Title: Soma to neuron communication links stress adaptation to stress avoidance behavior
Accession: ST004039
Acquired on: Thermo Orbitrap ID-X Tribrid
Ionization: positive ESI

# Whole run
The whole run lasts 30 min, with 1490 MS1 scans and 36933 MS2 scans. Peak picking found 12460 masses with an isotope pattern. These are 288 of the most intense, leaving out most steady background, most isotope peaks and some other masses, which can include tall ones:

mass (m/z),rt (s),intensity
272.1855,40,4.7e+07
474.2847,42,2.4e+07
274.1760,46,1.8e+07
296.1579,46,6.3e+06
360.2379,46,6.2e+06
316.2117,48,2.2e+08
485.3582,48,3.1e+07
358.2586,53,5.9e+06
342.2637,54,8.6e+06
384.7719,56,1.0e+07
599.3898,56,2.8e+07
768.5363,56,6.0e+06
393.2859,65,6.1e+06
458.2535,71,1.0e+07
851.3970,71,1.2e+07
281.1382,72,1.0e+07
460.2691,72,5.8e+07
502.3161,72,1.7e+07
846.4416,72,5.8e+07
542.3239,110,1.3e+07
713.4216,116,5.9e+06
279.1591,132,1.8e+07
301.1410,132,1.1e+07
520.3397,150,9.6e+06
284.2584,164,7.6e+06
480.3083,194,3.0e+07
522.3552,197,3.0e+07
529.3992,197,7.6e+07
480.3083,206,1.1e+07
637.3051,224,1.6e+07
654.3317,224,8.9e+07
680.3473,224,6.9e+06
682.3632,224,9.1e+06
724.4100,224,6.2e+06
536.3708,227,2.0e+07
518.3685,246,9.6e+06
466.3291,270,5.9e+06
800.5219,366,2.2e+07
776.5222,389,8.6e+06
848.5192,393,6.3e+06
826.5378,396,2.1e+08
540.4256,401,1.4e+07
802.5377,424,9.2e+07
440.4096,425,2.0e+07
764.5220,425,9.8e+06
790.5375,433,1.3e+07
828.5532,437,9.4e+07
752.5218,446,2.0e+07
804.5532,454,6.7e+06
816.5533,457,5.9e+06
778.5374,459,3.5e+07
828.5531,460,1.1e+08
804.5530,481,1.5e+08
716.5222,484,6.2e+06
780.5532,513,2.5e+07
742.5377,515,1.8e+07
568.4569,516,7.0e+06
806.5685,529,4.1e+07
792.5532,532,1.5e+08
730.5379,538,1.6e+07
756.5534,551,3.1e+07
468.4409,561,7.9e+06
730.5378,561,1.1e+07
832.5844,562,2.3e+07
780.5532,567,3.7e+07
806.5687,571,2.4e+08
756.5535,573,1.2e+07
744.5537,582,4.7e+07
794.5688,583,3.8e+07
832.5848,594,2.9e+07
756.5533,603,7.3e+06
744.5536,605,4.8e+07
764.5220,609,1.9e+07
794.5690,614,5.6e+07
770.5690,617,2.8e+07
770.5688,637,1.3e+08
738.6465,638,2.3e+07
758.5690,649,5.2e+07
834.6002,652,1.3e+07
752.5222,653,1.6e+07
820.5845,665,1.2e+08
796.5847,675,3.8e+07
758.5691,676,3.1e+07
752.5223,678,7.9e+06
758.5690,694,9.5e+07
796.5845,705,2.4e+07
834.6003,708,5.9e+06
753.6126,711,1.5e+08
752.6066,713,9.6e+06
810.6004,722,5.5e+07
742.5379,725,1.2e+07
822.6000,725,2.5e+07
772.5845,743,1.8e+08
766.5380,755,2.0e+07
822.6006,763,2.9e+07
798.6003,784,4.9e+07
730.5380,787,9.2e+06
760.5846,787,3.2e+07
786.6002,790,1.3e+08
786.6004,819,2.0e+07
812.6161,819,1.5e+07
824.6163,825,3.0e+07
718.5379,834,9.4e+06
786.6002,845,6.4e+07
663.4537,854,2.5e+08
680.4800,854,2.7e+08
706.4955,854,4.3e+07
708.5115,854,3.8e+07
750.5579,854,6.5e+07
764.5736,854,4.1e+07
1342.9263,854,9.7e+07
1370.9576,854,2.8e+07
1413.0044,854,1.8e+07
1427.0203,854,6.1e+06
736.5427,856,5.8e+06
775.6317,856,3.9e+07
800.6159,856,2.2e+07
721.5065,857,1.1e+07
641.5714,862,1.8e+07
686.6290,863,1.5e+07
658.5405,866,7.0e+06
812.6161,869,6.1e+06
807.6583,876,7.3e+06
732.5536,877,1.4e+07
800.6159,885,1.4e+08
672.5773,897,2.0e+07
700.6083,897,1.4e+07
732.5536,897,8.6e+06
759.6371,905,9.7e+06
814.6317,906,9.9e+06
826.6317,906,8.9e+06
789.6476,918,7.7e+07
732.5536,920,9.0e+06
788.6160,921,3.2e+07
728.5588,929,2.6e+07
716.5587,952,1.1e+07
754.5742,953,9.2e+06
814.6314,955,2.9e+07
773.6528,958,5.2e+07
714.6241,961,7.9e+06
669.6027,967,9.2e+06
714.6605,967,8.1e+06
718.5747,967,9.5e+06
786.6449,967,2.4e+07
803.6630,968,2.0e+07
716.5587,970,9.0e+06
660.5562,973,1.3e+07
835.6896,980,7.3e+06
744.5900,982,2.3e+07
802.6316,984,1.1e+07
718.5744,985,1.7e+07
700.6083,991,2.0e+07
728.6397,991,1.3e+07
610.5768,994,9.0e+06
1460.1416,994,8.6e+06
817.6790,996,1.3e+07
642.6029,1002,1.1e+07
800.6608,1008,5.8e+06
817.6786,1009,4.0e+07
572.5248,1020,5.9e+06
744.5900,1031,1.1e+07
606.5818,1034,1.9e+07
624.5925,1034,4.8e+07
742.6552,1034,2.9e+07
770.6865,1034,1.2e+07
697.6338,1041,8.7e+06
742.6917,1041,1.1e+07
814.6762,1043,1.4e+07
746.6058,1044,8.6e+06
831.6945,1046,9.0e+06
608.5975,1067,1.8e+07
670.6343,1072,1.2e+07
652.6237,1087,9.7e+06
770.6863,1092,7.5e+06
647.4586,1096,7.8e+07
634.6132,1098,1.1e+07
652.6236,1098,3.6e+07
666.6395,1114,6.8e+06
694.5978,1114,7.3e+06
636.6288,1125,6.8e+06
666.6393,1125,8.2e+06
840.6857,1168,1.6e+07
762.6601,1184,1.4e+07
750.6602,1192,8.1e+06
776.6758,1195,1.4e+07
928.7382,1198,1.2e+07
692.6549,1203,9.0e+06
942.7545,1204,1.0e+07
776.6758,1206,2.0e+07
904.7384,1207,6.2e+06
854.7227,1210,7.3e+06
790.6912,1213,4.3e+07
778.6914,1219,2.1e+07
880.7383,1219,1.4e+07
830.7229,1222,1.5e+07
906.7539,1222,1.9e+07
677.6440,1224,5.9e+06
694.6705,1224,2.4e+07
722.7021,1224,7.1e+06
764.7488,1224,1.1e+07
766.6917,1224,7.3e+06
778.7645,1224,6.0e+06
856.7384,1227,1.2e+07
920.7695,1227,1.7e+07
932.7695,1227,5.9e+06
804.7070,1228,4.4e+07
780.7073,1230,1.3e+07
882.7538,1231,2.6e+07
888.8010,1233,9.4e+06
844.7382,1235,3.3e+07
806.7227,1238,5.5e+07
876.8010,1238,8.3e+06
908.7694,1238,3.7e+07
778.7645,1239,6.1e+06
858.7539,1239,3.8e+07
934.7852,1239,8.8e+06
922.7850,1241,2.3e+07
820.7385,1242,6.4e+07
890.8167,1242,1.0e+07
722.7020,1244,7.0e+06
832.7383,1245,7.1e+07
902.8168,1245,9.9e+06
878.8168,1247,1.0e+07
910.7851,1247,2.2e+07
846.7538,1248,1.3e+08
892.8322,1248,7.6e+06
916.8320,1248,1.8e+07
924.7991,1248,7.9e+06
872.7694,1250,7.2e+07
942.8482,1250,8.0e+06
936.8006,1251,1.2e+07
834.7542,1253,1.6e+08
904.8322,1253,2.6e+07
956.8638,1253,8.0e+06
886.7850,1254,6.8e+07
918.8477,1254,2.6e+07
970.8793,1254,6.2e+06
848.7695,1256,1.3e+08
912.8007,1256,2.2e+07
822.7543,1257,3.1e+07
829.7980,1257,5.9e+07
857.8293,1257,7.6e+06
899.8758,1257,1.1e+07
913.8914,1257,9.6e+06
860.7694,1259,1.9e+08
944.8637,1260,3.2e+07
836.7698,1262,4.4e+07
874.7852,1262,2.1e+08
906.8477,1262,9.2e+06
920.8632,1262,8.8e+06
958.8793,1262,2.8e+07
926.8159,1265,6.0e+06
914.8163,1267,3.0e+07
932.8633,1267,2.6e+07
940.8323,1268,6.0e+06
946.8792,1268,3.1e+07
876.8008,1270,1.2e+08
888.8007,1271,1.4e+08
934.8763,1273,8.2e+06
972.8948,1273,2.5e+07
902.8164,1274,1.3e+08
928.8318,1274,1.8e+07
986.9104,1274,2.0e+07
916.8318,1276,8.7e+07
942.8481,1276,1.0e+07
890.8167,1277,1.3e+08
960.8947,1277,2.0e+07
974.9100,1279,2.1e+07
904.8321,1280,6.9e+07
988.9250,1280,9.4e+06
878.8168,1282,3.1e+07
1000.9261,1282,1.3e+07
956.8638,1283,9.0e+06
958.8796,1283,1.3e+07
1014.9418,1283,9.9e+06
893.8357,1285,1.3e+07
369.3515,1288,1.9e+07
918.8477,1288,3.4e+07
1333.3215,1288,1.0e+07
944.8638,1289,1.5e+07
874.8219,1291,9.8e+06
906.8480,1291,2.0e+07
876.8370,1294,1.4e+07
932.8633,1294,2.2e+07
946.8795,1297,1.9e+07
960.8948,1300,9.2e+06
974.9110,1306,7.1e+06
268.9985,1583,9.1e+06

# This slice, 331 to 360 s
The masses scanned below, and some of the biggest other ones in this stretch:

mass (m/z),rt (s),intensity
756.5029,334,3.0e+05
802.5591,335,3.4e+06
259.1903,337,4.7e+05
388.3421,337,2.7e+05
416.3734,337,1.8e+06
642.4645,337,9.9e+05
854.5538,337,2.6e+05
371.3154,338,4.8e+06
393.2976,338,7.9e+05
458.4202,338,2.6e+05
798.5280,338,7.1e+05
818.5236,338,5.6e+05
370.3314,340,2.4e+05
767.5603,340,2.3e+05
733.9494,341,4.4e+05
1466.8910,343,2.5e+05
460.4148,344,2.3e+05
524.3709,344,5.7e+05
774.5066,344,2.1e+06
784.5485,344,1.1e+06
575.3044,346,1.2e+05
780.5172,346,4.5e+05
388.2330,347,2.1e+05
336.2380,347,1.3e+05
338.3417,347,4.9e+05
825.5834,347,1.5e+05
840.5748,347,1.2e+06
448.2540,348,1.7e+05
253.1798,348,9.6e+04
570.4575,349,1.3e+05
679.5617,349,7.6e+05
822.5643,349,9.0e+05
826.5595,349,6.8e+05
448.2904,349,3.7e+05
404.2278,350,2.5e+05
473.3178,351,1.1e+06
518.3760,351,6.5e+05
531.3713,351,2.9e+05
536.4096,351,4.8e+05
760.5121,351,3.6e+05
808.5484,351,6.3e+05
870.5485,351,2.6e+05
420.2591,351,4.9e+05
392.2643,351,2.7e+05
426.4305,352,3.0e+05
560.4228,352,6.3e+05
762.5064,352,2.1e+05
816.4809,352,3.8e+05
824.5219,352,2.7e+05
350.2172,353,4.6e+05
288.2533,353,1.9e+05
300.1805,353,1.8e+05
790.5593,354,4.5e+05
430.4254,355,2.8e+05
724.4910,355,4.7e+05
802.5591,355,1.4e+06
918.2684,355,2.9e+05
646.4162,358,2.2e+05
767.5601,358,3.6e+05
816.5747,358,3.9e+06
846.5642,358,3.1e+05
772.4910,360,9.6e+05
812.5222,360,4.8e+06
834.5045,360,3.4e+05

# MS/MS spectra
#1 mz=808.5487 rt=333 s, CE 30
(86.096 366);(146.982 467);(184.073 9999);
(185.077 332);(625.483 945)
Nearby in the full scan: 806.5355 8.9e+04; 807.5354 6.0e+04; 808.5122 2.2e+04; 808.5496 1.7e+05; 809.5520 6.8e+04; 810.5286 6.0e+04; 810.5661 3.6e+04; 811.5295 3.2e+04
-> Best ion formula, uncertain: C43H80NNaO9P+. This ion alone may not settle the call. (p = 0.75).
Assigned peaks: 625.483: C40H65O5+ | 146.982: C2H5NaO4P+

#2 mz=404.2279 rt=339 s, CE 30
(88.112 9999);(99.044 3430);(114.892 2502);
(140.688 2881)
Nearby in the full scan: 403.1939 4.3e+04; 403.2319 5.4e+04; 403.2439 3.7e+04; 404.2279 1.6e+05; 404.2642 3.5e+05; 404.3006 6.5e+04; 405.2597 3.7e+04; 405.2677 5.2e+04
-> Best ion formula, uncertain: C19H34NO8+. (p = 0.51) The spectrum may be mixed.
Assigned peaks: 99.044: C5H7O2+ | 88.112: C5H14N+

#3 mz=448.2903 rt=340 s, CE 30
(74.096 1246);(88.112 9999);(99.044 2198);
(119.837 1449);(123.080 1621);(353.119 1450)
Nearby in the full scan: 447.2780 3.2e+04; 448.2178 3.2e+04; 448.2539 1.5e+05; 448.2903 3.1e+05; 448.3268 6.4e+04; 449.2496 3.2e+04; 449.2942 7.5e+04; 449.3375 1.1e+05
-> Tentative formulas, best first: C22H42NO8+ 0.85. Under C22H42NO8+: assigned product ions: 123.080 C8H11O+, 99.044 C5H7O2+. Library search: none.

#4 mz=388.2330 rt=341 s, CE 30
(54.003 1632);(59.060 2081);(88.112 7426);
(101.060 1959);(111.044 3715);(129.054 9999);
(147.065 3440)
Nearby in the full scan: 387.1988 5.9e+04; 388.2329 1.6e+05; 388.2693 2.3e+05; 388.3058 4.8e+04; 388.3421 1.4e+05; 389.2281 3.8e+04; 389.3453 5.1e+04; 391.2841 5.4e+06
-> Best ion formula, uncertain: C19H34NO7+. (p = 0.62) The spectrum may be mixed.
Assigned peaks: 147.065: C6H11O4+ | 129.054: C6H9O3+ | 111.044: C6H7O2+ | 101.060: C5H9O2+ | 88.112: C5H14N+

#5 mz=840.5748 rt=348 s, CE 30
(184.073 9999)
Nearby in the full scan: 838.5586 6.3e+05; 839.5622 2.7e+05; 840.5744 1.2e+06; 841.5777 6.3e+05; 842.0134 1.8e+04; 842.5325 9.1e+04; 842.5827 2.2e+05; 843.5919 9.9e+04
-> Best ion formula, uncertain: C46H83NO10P+. (p = 0.81).
Structure candidates for C46H83NO10P [M+H]+, most likely first: CCCCCC=CCC1OC1CCCCCCCC(=O)OC(COC(=O)CCCCCCCCCCc1oc(CCC)c(C)c1C)COP(=O)(O)OCC[N+](C)(C)C, p=0.04 | CCCCCC=CCC1OC1CCCCCCCC(=O)OC(COC(=O)CCCCCCCCc1oc(CCCCC)c(C)c1C)COP(=O)(O)OCC[N+](C)(C)C, p=0.04 | CCCCCC=CCC1OC1CCCCCCCC(=O)OCC(COP(=O)(O)OCC[N+](C)(C)C)OC(=O)CCCCCCCCCCc1oc(CCC)c(C)c1C, p=0.04 | CCCCCC1OC1CC=CCCCCCCCC(=O)OCC(COP(=O)(O)OCC[N+](C)(C)C)OC(=O)CCCCCCCCCCc1oc(CCC)c(C)c1C, p=0.03 | not listed, p=0.85
Assigned peaks: 184.073: C5H15NO4P+

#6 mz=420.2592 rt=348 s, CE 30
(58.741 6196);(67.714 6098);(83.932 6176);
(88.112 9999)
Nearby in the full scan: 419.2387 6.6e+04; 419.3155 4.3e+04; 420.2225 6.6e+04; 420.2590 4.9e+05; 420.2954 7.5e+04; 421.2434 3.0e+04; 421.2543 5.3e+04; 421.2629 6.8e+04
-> Ion formula C20H38NO8+; adduct and structure open. A better scan would help confirm this. Much of the strong signal is not assigned to this ion.

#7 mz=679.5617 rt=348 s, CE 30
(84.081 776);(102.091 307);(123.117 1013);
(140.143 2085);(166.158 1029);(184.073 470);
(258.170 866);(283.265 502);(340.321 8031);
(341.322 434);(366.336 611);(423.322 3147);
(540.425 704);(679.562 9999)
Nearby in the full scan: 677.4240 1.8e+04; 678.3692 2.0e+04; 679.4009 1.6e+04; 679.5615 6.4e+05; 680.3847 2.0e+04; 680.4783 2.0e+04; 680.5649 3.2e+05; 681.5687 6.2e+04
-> Likely formula C40H74N2O6 ([M+H]+, ion C40H75N2O6+). (p = 0.72).
Assigned peaks: 679.562: precursor | 540.425: C31H58NO6+ | 423.322: C24H43N2O4+ | 366.336: C23H44NO2+ | 340.321: C21H42NO2+ | 258.170: C13H24NO4+ | 166.158: C11H20N+ | 140.143: C9H18N+ | 123.117: C9H15+ | 84.081: C5H10N+

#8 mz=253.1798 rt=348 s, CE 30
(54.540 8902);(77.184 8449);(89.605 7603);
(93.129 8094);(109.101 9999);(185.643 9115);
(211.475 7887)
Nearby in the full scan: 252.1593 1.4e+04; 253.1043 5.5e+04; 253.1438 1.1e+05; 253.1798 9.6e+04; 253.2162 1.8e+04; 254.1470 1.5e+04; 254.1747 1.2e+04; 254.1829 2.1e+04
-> Best ion formula, uncertain: C15H25O3+. A better scan would help confirm this. Much of the strong signal is not assigned to this ion. The spectrum may be mixed.

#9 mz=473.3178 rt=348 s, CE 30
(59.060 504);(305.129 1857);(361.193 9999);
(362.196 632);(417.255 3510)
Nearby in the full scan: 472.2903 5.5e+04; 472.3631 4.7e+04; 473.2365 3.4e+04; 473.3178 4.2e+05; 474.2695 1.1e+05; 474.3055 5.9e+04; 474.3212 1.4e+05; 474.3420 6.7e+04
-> Best ion formula, uncertain: C29H46O3P+. (p = 0.72).
Assigned peaks: 417.255: C25H38O3P+ (C4H8 lost) | 361.193: C21H30O3P+ | 305.129: C17H22O3P+

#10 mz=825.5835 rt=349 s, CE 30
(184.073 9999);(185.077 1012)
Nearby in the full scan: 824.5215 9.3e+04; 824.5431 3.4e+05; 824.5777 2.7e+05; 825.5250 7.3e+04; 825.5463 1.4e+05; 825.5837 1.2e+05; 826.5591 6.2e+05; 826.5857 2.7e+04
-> Likely the lipid PC 38:5;O (C46H82NO9P, [M+H]+). What was isolated is the M+1 isotope of that ion. (p = 0.77) The spectrum may be mixed.

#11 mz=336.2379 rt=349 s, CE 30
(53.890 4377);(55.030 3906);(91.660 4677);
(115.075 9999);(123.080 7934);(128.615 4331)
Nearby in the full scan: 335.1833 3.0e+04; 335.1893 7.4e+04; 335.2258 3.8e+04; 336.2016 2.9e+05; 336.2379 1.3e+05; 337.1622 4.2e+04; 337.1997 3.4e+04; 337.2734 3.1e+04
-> Ion formula C16H34NO6+; adduct and structure open. A better scan would help confirm this. (p = 0.95) The spectrum may be mixed.
Assigned peaks: 123.080: C8H11O+ | 115.075: C6H11O2+

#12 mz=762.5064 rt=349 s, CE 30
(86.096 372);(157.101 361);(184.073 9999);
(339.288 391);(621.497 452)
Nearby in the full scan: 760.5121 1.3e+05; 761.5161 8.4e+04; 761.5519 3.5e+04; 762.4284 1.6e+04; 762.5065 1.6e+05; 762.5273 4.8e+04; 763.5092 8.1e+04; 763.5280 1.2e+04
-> Best ion formula, uncertain: C43H73NO8P+. (p = 0.71). Class: Glycerophospholipids.
Assigned peaks: 184.073: C5H15NO4P+

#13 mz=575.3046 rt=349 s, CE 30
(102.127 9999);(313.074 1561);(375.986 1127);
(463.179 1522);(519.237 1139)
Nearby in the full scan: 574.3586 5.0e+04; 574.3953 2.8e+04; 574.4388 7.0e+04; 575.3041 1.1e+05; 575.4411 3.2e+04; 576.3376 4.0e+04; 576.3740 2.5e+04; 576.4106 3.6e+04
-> Fragments with one fitting formula: 102.127 C6H16N+. Tentative formulas, best first: C22H48N4O11P+ 0.27. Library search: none.

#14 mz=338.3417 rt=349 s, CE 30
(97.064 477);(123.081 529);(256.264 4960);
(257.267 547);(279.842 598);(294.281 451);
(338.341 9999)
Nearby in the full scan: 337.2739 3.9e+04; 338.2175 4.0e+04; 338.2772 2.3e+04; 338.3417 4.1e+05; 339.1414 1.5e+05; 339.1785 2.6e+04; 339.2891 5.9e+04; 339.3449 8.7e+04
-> [M+H]+ of C22H43NO; a weak lead is N-cyclohexylhexadecanamide, CCCCCCCCCCCCCCCC(=O)NC1CCCCC1 or something close to it. (p = 0.57).
Assigned peaks: 338.341: precursor | 256.264: C16H34NO+ (C6H10 lost) | 123.081: C8H11O+ | 97.064: C6H9O+

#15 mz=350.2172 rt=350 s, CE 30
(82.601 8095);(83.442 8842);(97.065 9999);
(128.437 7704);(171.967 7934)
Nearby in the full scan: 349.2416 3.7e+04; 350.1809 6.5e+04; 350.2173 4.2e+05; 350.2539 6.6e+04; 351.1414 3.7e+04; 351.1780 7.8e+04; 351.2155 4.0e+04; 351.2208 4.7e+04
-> Ion formula C16H32NO7+; adduct and structure open. A better scan would help confirm this. Much of the strong signal is not assigned to this ion.

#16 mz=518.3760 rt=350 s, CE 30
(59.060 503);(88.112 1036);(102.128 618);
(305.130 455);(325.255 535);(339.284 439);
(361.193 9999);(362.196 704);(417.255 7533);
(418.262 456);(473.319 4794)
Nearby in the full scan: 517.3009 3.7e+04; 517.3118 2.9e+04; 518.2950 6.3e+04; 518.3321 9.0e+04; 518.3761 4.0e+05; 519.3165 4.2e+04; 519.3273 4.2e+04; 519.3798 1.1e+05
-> Fragments with one fitting formula: 102.128 C6H16N+, 88.112 C5H14N+, 59.060 C2H7N2+. No formula scored well. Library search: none.

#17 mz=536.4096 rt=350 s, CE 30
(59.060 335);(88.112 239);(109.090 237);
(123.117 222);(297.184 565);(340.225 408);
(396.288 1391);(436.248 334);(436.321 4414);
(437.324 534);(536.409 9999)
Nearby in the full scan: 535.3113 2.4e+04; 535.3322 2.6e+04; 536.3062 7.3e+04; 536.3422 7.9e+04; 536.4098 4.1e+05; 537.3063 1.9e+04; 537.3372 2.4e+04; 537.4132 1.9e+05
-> Tentative formulas, best first: C35H54NO3+ 0.85. Under C35H54NO3+: assigned ions: 436.321 C29H42NO2+, 396.288 C26H38NO2+, 297.184 C20H25O2+, 123.117 C9H15+, 88.112 C5H14N+. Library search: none.

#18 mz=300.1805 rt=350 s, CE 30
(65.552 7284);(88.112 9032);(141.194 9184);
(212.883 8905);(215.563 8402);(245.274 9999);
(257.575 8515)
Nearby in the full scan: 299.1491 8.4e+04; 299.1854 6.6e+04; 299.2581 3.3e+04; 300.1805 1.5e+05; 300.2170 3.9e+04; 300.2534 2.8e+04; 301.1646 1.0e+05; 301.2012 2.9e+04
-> Best ion formula, uncertain: C15H26NO5+. A better scan would help confirm this. Much of the strong signal is not assigned to this ion.

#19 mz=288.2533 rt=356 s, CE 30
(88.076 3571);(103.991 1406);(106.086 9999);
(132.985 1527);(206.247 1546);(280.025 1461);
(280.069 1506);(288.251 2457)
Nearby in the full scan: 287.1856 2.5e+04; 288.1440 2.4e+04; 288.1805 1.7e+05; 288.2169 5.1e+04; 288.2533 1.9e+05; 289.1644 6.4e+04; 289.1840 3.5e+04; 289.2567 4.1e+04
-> [M+H]+ of C16H33NO3; a weak lead is Lauryl diethanolamide, CCCCCCCCCCCC(=O)N(CCO)CCO or something close to it. (p = 0.56) The spectrum may be mixed.
Assigned peaks: 288.251: precursor | 106.086: C4H12NO2+ | 88.076: C4H10NO+

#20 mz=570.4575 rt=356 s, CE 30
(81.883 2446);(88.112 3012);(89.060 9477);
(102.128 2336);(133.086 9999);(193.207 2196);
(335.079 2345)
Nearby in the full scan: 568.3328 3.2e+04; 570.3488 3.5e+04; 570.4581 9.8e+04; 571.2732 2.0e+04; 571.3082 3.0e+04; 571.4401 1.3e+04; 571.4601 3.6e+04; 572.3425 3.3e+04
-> Ion formula C29H64NO9+; adduct and structure open. A better scan would help confirm this. (p = 0.95).
Assigned peaks: 133.086: C6H13O3+ | 89.060: C4H9O2+

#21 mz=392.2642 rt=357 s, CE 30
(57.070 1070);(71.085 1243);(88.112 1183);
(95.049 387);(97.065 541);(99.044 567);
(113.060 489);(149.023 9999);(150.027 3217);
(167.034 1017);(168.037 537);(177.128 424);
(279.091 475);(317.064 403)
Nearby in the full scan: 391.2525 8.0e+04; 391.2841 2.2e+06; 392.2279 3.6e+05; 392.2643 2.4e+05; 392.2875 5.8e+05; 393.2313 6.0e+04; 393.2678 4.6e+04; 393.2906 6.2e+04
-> Best ion formula, uncertain: C19H38NO7+. This ion alone may not settle the call. (p = 0.81) The spectrum may be mixed.
Assigned peaks: 177.128: C12H17O+ | 167.034: C8H7O4+ | 149.023: C8H5O3+ | 113.060: C6H9O2+ | 99.044: C5H7O2+ | 97.065: C6H9O+ | 88.112: C5H14N+ | 71.085: C5H11+ | 57.070: C4H9+

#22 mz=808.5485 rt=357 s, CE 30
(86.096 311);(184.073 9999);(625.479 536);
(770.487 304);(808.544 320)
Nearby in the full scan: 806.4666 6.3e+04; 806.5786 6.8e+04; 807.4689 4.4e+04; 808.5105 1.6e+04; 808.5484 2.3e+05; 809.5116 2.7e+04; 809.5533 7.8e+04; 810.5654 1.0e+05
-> Best ion formula, uncertain: C45H79NO9P+.
Assigned peaks: 808.544: precursor | 625.479: C33H70O8P+ | 184.073: C5H15NO4P+

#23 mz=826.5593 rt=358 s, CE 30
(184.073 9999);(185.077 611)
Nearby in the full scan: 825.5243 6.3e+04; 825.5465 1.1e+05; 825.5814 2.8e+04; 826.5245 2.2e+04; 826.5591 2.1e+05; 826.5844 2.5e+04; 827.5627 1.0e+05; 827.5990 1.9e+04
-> Best ion formula, uncertain: C45H81NO10P+. (p = 0.73).
Structure candidates for C45H80NO10P [M+H]+, most likely first: CCCCCCCCCCCCCCCCC(=O)OCC(COP(=O)([O-])OCC[N+](C)(C)C)OC(=O)CCCC=CCC1C=CC(=O)C1C=CC(O)CCCCC, p=0.13 | CCCCCCCCCCCCCCCCC(=O)OC(COC(=O)CCCC=CCC1C=CC(=O)C1C=CC(O)CCCCC)COP(=O)([O-])OCC[N+](C)(C)C, p=0.07 | not listed, p=0.80
Assigned peaks: 184.073: C5H15NO4P+

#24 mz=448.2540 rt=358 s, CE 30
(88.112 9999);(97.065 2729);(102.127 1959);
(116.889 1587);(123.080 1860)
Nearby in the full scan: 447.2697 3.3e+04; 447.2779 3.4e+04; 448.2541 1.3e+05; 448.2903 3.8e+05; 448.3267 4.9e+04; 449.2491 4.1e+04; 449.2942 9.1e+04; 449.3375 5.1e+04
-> Best ion formula, uncertain: C21H38NO9+. A better scan would help confirm this. (p = 0.83) The spectrum may be mixed.
Assigned peaks: 123.080: C8H11O+ | 102.127: C6H16N+ | 97.065: C6H9O+ | 88.112: C5H14N+

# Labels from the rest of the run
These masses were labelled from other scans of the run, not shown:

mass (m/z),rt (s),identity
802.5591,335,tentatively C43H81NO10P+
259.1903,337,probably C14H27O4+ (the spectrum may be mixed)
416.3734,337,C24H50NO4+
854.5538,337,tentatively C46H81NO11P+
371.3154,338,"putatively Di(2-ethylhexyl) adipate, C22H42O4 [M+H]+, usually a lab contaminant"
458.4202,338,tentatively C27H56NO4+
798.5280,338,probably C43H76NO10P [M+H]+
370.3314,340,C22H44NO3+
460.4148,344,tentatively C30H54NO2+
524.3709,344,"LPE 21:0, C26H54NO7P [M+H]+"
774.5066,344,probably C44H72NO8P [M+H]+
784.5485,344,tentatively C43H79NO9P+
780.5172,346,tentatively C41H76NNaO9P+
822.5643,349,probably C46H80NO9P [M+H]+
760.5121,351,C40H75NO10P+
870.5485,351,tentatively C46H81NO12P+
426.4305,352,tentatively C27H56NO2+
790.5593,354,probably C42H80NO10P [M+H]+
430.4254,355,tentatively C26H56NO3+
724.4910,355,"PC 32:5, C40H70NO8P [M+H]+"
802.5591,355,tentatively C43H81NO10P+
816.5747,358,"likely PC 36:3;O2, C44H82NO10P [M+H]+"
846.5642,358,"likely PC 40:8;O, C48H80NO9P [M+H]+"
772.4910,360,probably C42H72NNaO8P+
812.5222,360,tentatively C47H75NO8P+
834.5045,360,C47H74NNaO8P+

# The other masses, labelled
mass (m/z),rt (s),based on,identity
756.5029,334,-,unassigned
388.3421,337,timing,"probably [M+NH4]+ of the molecule that gives 371.3154 (putatively Di(2-ethylhexyl) adipate), usually a lab contaminant"
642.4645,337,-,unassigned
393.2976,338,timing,"probably [M+Na]+ of the molecule that gives 371.3154 (putatively Di(2-ethylhexyl) adipate), usually a lab contaminant"
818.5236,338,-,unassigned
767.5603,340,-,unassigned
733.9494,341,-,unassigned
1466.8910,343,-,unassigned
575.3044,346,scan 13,unassigned
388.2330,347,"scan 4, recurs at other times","tentatively C19H34NO7+ (the spectrum may be mixed) (perhaps background, or a peak's tail)"
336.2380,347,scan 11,probably C16H34NO6+ (the spectrum may be mixed)
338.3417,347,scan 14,"tentatively N-cyclohexylhexadecanamide or an isomer, C22H43NO [M+H]+, usually a lab contaminant"
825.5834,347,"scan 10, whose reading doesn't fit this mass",unassigned
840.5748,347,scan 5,tentatively C46H83NO10P+
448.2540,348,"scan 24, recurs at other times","tentatively C21H38NO9+ (the spectrum may be mixed) (perhaps background, or a peak's tail)"
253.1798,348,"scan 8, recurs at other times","tentatively C15H25O3+ (the spectrum may be mixed) (perhaps background, or a peak's tail)"
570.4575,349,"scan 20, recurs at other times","probably C29H64NO9+ (perhaps background, or a peak's tail)"
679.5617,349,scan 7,probably C40H74N2O6 [M+H]+
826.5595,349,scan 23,tentatively C45H81NO10P+
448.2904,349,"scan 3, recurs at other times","unassigned (perhaps background, or a peak's tail)"
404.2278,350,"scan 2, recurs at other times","tentatively C19H34NO8+ (the spectrum may be mixed) (perhaps background, or a peak's tail)"
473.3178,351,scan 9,tentatively C29H46O3P+
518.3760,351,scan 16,unassigned
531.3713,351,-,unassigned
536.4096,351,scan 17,unassigned
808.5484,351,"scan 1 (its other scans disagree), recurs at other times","tentatively C43H80NNaO9P+ (perhaps background, or a peak's tail)"
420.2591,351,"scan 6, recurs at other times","probably C20H38NO8+ (the spectrum may be mixed) (perhaps background, or a peak's tail)"
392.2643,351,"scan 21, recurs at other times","tentatively C19H38NO7+ (the spectrum may be mixed) (perhaps background, or a peak's tail)"
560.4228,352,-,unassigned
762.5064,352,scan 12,tentatively C43H73NO8P+
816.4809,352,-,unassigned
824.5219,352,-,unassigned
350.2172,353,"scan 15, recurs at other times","probably C16H32NO7+ (the spectrum may be mixed) (perhaps background, or a peak's tail)"
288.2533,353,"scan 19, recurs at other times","tentatively Lauryl diethanolamide or an isomer, C16H33NO3 [M+H]+ (the spectrum may be mixed), usually a lab contaminant (perhaps background, or a peak's tail)"
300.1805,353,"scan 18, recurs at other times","tentatively C15H26NO5+ (the spectrum may be mixed) (perhaps background, or a peak's tail)"
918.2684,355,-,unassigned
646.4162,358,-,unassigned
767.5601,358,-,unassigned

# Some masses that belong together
- At 338 s, 3 masses probably come from one molecule, putatively Di(2-ethylhexyl) adipate (C22H42O4), usually a lab contaminant: 371.3154 [M+H]+, 393.2976 [M+Na]+ and 388.3421 [M+NH4]+.